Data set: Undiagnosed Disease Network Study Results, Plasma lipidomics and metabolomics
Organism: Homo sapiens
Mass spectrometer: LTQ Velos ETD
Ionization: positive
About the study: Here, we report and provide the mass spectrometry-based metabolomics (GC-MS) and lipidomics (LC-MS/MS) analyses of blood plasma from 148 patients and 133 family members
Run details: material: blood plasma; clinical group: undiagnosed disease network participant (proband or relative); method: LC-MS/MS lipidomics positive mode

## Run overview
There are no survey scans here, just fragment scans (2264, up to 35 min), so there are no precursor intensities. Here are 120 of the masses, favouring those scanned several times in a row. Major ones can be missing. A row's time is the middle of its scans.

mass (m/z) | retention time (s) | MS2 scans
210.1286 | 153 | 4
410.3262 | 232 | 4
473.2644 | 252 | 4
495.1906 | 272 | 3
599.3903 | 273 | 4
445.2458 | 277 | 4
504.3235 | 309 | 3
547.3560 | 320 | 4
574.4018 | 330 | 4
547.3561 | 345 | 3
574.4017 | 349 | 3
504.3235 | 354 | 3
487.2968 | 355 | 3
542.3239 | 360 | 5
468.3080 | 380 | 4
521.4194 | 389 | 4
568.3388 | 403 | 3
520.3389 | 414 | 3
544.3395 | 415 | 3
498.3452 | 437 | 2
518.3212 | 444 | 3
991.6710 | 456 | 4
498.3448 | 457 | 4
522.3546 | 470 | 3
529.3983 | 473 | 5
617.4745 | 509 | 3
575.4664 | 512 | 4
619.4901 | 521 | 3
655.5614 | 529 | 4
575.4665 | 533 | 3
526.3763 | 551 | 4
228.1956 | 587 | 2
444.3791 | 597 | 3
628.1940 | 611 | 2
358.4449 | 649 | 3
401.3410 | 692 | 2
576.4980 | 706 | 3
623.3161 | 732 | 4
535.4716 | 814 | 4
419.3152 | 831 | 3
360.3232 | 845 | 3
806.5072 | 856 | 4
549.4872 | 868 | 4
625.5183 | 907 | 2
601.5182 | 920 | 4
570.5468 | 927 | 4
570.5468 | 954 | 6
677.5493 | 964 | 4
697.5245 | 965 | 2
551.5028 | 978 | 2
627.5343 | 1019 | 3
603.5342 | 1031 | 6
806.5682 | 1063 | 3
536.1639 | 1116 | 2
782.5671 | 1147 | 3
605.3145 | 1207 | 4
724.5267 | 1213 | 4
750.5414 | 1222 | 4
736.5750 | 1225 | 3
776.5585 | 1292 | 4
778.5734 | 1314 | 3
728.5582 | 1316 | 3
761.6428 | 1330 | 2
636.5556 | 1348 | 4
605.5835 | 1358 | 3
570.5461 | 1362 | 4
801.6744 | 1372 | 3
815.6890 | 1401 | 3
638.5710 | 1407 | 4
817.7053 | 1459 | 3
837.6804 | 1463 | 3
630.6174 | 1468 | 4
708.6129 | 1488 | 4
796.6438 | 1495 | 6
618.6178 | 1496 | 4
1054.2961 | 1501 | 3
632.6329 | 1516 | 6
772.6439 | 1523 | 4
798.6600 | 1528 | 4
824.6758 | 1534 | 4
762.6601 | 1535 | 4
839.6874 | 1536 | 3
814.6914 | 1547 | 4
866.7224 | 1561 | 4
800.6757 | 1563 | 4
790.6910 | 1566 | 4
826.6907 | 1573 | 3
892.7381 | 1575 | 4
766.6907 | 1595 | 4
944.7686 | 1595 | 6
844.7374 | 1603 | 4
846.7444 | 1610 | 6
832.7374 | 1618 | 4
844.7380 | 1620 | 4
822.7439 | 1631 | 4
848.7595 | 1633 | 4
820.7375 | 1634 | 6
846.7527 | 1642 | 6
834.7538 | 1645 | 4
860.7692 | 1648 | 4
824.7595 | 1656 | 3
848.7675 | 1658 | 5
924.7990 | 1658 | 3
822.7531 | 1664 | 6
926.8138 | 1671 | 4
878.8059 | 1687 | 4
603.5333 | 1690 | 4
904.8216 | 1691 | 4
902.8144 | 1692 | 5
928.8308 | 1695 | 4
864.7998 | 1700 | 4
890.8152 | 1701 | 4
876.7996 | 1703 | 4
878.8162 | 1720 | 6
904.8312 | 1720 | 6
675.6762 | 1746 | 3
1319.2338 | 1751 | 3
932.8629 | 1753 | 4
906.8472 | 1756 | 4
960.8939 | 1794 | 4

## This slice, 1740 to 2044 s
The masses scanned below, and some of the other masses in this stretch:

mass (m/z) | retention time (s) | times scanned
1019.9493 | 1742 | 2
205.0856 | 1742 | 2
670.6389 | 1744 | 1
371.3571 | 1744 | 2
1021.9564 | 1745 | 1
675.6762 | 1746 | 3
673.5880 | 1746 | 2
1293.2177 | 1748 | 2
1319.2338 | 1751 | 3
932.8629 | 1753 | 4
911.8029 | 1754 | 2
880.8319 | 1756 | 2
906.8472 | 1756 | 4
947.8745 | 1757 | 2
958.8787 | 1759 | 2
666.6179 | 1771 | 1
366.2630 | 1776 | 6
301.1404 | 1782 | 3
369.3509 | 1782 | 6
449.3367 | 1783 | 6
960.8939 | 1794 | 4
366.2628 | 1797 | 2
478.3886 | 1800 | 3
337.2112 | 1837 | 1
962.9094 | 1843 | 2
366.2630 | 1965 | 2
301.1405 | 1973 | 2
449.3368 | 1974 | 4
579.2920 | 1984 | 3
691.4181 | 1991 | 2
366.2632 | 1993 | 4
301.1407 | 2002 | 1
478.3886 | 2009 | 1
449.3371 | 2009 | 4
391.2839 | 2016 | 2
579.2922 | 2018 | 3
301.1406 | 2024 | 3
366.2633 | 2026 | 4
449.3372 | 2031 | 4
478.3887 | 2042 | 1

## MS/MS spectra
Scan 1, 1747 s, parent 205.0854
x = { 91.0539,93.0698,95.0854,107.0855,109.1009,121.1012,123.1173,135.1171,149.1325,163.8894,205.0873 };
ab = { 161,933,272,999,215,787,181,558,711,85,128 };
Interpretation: The ion is C12H13O3+. Confidence 0.97.
Peak formulas, by exact mass:
- m/z 91.0539 C7H7+
- m/z 93.0698 C7H9+
- m/z 107.0855 C8H11+ (loss of C4H2O3)
- m/z 121.1012 C9H13+ (loss of C3O3)
- m/z 205.0873 C12H13O3+ precursor

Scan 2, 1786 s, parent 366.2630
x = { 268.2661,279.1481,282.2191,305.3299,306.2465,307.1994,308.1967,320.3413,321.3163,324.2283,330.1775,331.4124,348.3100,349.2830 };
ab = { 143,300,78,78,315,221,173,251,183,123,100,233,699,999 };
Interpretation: Ion formula probably C21H36NO4+. Some main peaks are unassigned, so the spectrum may be mixed.

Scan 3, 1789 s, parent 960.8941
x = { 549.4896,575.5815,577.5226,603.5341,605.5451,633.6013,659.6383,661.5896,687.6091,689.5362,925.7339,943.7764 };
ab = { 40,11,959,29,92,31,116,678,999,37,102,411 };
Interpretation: The ion is C61H118NO6+. Some main peaks are unassigned, so the spectrum may be mixed.

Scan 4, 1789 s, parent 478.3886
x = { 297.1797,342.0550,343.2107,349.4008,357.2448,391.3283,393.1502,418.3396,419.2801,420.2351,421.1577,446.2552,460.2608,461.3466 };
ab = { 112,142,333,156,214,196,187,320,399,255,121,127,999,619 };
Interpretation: Ion formula probably C29H52NO4+. Some main peaks are unassigned, so the spectrum may be mixed.

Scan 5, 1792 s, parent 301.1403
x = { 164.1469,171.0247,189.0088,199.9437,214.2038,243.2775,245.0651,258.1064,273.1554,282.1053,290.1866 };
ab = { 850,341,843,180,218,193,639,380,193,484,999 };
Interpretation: Ion formula probably C16H22NaO4+. This scan alone may not settle the call. Some main peaks are unassigned, so the spectrum may be mixed.

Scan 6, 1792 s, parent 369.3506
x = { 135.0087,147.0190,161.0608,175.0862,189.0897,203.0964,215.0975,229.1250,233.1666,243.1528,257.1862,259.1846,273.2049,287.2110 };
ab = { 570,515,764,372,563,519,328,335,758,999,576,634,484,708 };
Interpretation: The ion is C27H45+. This scan alone may not settle the call. Some main peaks are unassigned, so the spectrum may be mixed.

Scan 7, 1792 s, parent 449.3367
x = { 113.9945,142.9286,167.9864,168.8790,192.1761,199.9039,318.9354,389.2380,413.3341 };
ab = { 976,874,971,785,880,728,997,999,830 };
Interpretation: Ion formula probably C26H45N2O4+. This scan alone may not settle the call.

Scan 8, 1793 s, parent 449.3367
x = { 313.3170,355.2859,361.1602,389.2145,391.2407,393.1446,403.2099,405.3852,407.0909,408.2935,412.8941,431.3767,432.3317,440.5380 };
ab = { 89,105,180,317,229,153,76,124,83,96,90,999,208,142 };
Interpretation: Ion formula probably C26H45N2O4+. This scan alone may not settle the call. Some main peaks are unassigned, so the spectrum may be mixed.

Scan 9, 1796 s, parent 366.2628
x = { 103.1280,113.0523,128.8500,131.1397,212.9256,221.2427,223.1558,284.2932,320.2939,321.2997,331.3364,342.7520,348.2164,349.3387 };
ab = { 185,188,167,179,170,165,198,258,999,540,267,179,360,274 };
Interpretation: Ion formula probably C21H36NO4+. This scan alone may not settle the call.

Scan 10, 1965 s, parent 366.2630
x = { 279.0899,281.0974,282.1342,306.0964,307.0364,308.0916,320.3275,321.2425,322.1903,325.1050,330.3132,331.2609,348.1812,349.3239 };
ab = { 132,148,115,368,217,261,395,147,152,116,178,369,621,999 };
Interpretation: Ion formula probably C21H36NO4+. Some main peaks are unassigned, so the spectrum may be mixed.

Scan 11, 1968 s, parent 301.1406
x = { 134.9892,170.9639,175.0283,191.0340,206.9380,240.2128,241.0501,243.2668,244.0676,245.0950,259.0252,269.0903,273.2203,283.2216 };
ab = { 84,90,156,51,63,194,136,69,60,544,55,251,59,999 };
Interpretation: Ion formula probably C16H22NaO4+. This scan alone may not settle the call. Some main peaks are unassigned, so the spectrum may be mixed.

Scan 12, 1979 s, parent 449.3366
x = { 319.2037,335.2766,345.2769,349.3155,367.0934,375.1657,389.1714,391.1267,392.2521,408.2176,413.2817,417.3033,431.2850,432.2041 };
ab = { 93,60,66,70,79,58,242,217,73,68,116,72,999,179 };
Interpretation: Ion formula probably C26H45N2O4+. This scan alone may not settle the call. Some main peaks are unassigned, so the spectrum may be mixed.

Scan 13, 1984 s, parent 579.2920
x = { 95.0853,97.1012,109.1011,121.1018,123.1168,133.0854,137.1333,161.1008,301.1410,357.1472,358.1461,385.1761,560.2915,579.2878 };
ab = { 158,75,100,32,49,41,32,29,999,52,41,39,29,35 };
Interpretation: Ion formula probably C32H44NaO8+. Confidence 0.59.
Peak formulas, by exact mass:
- m/z 95.0853 C7H11+
- m/z 97.1012 C7H13+
- m/z 109.1011 C8H13+
- m/z 123.1168 C9H15+
- m/z 301.1410 C16H22NaO4+
- m/z 357.1472 C22H22NaO3+
- m/z 579.2878 C32H44NaO8+ precursor

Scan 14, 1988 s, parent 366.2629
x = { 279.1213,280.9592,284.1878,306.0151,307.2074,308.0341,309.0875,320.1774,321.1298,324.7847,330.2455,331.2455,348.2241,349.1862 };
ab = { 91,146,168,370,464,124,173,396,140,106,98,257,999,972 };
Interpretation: Ion formula probably C21H36NO4+. This scan alone may not settle the call. Some main peaks are unassigned, so the spectrum may be mixed.

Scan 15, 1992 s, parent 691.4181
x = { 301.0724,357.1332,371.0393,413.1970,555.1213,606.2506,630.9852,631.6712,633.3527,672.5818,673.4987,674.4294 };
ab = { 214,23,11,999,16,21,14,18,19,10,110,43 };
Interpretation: Ion formula probably C40H60NaO8+. This scan alone may not settle the call. Confidence 0.73.
Peak formulas, by exact mass:
- m/z 413.1970 C24H29O6+

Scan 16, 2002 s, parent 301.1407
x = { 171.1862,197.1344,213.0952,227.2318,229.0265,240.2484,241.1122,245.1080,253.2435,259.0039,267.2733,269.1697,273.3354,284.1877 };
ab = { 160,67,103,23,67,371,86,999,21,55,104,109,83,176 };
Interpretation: Ion formula probably C16H22NaO4+. This scan alone may not settle the call. Some main peaks are unassigned, so the spectrum may be mixed.

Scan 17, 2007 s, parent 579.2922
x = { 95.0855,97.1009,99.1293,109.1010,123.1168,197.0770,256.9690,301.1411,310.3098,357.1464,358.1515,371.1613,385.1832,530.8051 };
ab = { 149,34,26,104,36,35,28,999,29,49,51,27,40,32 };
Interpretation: Ion formula probably C32H44NaO8+. Confidence 0.59.
Peak formulas, by exact mass:
- m/z 95.0855 C7H11+
- m/z 109.1010 C8H13+
- m/z 301.1411 C16H22NaO4+
- m/z 357.1464 C22H22NaO3+
- m/z 385.1832 C17H30NaO8+

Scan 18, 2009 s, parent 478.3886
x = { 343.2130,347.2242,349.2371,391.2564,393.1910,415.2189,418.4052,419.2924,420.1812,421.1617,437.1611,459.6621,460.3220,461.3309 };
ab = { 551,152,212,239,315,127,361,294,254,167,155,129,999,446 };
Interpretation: Ion formula probably C29H52NO4+. Some main peaks are unassigned, so the spectrum may be mixed.

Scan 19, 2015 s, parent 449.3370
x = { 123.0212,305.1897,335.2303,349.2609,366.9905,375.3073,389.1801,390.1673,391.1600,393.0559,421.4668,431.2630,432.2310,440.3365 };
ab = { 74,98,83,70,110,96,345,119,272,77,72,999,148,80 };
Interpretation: Ion formula probably C26H45N2O4+. This scan alone may not settle the call. Some main peaks are unassigned, so the spectrum may be mixed.

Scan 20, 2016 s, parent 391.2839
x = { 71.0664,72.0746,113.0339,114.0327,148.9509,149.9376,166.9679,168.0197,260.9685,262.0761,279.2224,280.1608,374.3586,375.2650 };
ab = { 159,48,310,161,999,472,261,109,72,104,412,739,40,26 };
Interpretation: The ion is C24H39O4+. This scan alone may not settle the call. Some main peaks are unassigned, so the spectrum may be mixed.

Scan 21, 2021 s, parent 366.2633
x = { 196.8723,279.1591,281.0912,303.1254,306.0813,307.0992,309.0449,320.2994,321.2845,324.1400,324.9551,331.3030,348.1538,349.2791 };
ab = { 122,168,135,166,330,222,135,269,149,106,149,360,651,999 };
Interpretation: Ion formula probably C21H36NO4+. Some main peaks are unassigned, so the spectrum may be mixed.

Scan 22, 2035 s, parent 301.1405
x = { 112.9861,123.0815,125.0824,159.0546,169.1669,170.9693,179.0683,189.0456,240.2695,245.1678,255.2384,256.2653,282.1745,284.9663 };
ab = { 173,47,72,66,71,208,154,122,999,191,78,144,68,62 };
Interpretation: Ion formula probably C16H22NaO4+. This scan alone may not settle the call. Some main peaks are unassigned, so the spectrum may be mixed.

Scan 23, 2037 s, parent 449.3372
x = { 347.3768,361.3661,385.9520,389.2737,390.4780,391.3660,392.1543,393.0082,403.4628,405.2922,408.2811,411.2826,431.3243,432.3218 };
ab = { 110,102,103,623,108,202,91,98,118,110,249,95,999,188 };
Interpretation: Ion formula probably C26H45N2O4+. This scan alone may not settle the call. Some main peaks are unassigned, so the spectrum may be mixed.

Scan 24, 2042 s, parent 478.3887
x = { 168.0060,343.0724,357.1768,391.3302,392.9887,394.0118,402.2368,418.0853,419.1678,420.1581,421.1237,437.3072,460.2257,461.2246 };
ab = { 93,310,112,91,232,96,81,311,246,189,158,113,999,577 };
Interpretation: Ion formula probably C29H52NO4+. Some main peaks are unassigned, so the spectrum may be mixed.

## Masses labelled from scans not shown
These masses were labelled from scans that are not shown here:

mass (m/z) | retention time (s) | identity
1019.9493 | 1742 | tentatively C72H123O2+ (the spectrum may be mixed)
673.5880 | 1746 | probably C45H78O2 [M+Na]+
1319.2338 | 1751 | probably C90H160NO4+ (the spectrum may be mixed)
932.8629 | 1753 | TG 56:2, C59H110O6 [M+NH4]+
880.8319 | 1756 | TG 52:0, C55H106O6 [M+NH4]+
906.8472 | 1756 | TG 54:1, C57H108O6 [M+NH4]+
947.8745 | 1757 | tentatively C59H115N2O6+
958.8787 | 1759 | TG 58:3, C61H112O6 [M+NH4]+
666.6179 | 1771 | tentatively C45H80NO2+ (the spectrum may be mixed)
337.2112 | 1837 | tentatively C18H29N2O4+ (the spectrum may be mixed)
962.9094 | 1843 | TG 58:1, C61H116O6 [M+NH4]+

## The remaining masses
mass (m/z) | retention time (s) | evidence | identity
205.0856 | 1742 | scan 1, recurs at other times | C12H13O3+ (perhaps background, or a peak's tail)
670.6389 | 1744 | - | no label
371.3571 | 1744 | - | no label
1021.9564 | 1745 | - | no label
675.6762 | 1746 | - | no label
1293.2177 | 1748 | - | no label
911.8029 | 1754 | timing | probably [M+Na]+ of the molecule that gives 906.8472 (TG 54:1)
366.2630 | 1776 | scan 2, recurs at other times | tentatively C21H36NO4+ (the spectrum may be mixed) (perhaps background, or a peak's tail)
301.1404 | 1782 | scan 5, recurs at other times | tentatively C16H22NaO4+ (the spectrum may be mixed) (perhaps background, or a peak's tail)
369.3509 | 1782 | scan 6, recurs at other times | probably C27H45+ (the spectrum may be mixed) (perhaps background, or a peak's tail)
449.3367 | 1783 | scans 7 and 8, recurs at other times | tentatively C26H45N2O4+ (perhaps background, or a peak's tail)
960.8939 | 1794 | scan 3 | probably C61H118NO6+ (the spectrum may be mixed)
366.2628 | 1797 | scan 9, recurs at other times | tentatively C21H36NO4+ (perhaps background, or a peak's tail)
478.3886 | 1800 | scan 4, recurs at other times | tentatively C29H52NO4+ (the spectrum may be mixed) (perhaps background, or a peak's tail)
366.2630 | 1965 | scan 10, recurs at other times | tentatively C21H36NO4+ (the spectrum may be mixed) (perhaps background, or a peak's tail)
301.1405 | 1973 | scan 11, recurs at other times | tentatively C16H22NaO4+ (the spectrum may be mixed) (perhaps background, or a peak's tail)
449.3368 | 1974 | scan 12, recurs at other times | tentatively C26H45N2O4+ (the spectrum may be mixed) (perhaps background, or a peak's tail)
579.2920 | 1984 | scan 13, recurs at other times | tentatively C32H44NaO8+ (perhaps background, or a peak's tail)
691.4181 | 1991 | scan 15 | tentatively C40H60NaO8+
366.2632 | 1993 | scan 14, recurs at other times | tentatively C21H36NO4+ (the spectrum may be mixed) (perhaps background, or a peak's tail)
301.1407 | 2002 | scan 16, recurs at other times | tentatively C16H22NaO4+ (the spectrum may be mixed) (perhaps background, or a peak's tail)
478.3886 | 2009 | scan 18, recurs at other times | tentatively C29H52NO4+ (the spectrum may be mixed) (perhaps background, or a peak's tail)
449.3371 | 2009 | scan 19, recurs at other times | tentatively C26H45N2O4+ (the spectrum may be mixed) (perhaps background, or a peak's tail)
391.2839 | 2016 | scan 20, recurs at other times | probably C24H39O4+ (the spectrum may be mixed) (perhaps background, or a peak's tail)
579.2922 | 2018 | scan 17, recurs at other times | tentatively C32H44NaO8+ (perhaps background, or a peak's tail)
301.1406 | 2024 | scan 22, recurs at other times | tentatively C16H22NaO4+ (the spectrum may be mixed) (perhaps background, or a peak's tail)
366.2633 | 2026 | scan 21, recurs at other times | tentatively C21H36NO4+ (the spectrum may be mixed) (perhaps background, or a peak's tail)
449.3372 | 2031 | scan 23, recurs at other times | tentatively C26H45N2O4+ (the spectrum may be mixed) (perhaps background, or a peak's tail)
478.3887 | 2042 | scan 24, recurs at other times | tentatively C29H52NO4+ (the spectrum may be mixed) (perhaps background, or a peak's tail)

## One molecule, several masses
- At 1756 s, 2 masses probably come from one molecule, TG 54:1 (C57H108O6): 906.8472 [M+NH4]+ and 911.8029 [M+Na]+.